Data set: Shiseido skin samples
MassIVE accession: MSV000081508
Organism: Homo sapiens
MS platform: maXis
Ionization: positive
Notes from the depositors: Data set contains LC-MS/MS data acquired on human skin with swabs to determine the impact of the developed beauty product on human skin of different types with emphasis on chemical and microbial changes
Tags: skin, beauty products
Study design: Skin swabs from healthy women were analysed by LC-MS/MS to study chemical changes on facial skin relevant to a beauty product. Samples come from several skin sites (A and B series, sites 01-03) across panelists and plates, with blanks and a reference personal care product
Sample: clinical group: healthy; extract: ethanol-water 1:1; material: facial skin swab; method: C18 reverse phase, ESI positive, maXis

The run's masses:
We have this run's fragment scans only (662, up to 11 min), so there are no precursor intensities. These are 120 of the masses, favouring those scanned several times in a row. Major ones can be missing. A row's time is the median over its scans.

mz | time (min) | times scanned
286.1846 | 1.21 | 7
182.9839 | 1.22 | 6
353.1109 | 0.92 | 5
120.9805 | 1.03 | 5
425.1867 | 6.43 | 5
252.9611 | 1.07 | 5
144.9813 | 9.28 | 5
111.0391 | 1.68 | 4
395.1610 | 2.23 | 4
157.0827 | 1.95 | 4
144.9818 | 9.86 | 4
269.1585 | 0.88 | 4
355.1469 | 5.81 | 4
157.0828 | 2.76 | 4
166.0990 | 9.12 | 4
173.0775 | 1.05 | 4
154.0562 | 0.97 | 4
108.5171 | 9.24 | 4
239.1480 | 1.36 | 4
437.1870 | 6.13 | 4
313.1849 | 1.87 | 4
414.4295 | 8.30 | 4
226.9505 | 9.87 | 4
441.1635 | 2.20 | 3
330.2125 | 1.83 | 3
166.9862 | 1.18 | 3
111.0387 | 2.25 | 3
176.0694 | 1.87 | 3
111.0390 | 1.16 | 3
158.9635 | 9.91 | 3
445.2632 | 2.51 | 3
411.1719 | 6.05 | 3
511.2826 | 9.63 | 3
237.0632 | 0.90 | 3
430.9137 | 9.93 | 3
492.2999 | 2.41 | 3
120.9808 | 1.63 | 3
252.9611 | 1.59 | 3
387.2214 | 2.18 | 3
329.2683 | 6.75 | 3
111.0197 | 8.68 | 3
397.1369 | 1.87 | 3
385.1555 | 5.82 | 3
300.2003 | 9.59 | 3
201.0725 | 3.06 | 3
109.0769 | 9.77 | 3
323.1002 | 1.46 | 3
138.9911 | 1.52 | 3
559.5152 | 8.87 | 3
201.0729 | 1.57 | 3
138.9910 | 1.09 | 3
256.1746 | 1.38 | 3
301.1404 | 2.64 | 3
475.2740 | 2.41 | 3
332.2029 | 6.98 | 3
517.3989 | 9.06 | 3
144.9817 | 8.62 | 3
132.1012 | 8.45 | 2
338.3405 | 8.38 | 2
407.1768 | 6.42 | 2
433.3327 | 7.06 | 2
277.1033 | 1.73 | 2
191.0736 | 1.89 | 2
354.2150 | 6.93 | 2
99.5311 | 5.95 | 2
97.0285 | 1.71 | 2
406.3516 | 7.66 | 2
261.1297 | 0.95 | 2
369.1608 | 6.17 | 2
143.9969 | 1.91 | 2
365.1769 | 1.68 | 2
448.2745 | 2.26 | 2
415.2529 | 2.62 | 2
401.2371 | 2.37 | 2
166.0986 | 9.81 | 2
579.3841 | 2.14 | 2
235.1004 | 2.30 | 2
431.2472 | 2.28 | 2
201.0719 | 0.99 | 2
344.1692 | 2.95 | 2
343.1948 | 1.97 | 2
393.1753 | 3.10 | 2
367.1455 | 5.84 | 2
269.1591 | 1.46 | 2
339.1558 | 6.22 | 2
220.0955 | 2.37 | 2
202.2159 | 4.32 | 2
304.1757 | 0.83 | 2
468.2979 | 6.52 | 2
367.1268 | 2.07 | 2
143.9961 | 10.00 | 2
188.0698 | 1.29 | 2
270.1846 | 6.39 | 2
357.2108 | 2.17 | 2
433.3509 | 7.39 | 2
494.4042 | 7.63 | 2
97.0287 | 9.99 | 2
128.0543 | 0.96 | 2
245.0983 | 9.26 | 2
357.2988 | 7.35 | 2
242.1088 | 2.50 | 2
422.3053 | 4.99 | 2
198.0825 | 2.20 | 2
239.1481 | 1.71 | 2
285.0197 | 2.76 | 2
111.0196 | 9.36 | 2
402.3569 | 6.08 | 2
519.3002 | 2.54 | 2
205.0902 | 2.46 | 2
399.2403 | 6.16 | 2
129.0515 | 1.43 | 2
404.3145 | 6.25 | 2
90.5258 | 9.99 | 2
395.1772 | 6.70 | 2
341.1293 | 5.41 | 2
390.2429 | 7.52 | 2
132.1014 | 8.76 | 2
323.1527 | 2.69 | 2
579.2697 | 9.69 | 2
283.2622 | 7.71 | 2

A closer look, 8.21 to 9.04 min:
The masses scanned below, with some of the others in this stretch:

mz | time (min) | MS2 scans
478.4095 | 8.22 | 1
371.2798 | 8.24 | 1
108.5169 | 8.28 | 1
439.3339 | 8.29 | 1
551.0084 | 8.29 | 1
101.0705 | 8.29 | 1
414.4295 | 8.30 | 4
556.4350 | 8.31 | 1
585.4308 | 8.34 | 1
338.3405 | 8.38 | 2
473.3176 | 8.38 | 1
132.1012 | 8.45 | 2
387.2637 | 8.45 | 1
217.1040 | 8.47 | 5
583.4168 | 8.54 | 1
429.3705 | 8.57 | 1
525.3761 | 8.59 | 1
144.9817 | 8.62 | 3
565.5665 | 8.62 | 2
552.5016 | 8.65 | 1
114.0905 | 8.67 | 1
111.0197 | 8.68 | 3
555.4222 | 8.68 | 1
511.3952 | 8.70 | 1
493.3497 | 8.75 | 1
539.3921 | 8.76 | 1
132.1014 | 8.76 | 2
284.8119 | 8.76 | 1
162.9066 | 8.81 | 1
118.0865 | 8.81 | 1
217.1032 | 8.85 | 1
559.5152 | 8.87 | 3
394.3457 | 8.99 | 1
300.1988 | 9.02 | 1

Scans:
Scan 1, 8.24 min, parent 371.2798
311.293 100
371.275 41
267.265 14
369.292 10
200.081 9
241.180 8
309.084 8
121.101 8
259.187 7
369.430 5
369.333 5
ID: Formula candidates: C21H39O5+ 0.47. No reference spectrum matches.

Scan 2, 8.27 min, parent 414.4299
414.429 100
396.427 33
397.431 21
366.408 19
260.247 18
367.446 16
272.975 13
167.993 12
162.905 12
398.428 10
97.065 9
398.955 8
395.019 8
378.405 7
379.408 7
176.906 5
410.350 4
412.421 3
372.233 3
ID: Best ion formula, uncertain: C26H56NO2+. A better scan would help confirm this.

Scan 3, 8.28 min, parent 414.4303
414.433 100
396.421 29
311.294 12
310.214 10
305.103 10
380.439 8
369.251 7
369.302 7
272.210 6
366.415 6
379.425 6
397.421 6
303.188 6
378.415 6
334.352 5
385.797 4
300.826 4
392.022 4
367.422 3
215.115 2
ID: Best ion formula, uncertain: C26H56NO2+. A better scan would help confirm this.

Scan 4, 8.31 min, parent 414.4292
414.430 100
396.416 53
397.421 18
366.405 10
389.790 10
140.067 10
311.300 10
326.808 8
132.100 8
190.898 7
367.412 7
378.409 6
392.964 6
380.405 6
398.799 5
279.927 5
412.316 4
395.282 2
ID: Best ion formula, uncertain: C26H56NO2+. A better scan would help confirm this.

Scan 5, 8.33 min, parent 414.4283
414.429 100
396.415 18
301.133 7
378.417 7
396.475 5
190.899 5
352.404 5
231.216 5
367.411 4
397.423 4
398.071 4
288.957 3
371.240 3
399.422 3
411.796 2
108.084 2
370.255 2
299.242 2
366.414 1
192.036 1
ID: Best ion formula, uncertain: C26H56NO2+. A better scan would help confirm this.

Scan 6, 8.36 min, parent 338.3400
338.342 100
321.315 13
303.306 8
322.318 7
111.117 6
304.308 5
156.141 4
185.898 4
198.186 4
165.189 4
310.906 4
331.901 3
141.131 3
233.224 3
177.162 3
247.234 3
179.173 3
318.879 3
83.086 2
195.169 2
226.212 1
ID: Ion formula C22H44NO+; adduct and structure open. A better scan would help confirm this.

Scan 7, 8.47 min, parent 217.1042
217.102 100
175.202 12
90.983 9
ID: Likely inorganic or metal-containing ion. A better scan would help confirm this. Confidence 0.75.

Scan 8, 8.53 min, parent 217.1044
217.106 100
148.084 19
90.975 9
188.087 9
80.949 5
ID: Likely inorganic or metal-containing ion. A better scan would help confirm this. Confidence 0.78.

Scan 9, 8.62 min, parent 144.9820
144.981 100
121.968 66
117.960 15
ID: Likely inorganic or metal-containing ion. Confidence 0.80.

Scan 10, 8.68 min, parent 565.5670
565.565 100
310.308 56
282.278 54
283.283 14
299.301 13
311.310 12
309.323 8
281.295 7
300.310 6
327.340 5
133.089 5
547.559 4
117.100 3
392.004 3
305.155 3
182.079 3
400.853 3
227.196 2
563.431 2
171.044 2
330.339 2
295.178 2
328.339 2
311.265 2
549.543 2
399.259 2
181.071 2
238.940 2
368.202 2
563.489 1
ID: Likely N-[2-(hexadecanoylamino)ethyl]octadecanamide, CCCCCCCCCCCCCCCCCC(=O)NCCNC(=O)CCCCCCCCCCCCCCC or a close isomer (C36H72N2O2, [M+H]+). Confidence 0.71.
Assigned peaks: m/z 281.295 C18H37N2+; m/z 282.278 C18H36NO+; m/z 309.323 C20H41N2+; m/z 310.308 C20H40NO+; m/z 327.340 C20H43N2O+; m/z 547.559 C36H71N2O+; m/z 565.565 C36H73N2O2+ precursor

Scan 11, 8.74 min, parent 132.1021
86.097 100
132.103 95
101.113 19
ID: Likely formula C6H13NO2 ([M+H]+, ion C6H14NO2+). Confidence 0.92. Likely class: Carboxylic acids and derivatives. A better scan would help confirm this.
Chance of each structure for C6H13NO2 [M+H]+: 2-(propylamino)propanoic acid, CCCNC(C)C(=O)O, p=0.09; Leucine, CC(C)CC(N)C(=O)O, p=0.08; other, p=0.83
Assigned peaks: m/z 86.097 C5H12N+; m/z 132.103 C6H14NO2+ precursor

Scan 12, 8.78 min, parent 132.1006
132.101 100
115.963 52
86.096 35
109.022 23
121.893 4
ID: Ion formula C6H14NO2+; adduct and structure open. A better scan would help confirm this.

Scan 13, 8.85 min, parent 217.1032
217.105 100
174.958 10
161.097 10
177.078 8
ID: Likely inorganic or metal-containing ion. A better scan would help confirm this. Confidence 0.65.

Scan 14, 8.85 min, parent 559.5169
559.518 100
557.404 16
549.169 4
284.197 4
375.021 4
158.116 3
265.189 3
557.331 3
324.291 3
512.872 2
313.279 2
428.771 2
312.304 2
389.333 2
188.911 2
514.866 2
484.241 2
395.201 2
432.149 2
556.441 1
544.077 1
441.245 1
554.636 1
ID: Best ion formula, uncertain: C34H68N2NaO2+. This ion alone may not settle the call.

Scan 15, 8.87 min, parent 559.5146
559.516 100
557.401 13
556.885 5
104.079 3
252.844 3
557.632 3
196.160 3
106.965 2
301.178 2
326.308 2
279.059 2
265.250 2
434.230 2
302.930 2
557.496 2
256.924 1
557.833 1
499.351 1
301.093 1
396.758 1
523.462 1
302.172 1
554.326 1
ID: Ion formula C34H68N2NaO2+; adduct and structure open. This ion alone may not settle the call.

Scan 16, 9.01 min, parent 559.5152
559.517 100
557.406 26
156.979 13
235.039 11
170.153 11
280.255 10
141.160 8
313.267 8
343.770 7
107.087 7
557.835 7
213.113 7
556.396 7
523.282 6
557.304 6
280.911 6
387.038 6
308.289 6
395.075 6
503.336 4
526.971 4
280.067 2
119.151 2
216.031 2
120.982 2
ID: Ion formula C34H68N2NaO2+; adduct and structure open. This ion alone may not settle the call.

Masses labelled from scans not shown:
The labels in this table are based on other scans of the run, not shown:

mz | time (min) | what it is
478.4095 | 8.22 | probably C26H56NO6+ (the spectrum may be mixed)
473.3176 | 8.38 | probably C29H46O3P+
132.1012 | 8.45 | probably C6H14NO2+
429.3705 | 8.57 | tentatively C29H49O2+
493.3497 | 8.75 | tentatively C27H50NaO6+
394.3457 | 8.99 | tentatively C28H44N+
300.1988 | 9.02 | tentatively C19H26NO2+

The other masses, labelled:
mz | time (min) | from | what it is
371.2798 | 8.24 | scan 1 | unknown
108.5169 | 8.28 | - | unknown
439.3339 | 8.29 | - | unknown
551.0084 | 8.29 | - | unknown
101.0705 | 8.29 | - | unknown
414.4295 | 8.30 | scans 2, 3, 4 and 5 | tentatively C26H56NO2+
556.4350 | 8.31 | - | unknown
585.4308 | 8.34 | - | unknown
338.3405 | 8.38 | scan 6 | probably C22H44NO+
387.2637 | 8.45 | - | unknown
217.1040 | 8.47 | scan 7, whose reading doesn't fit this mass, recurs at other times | unknown (perhaps background, or a peak's tail)
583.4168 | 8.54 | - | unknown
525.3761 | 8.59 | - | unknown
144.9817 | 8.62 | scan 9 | probably an inorganic or metal-containing ion
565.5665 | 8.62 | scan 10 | likely N-[2-(hexadecanoylamino)ethyl]octadecanamide or an isomer, C36H72N2O2 [M+H]+, usually a lab contaminant
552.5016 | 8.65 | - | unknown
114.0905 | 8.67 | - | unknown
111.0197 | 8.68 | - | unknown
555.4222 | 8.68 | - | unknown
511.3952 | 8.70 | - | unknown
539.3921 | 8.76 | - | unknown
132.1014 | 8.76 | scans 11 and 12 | probably C6H13NO2 [M+H]+
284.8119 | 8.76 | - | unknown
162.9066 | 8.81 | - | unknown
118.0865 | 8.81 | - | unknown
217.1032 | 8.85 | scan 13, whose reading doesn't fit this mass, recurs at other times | unknown (perhaps background, or a peak's tail)
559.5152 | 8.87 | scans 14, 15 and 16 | tentatively C34H68N2NaO2+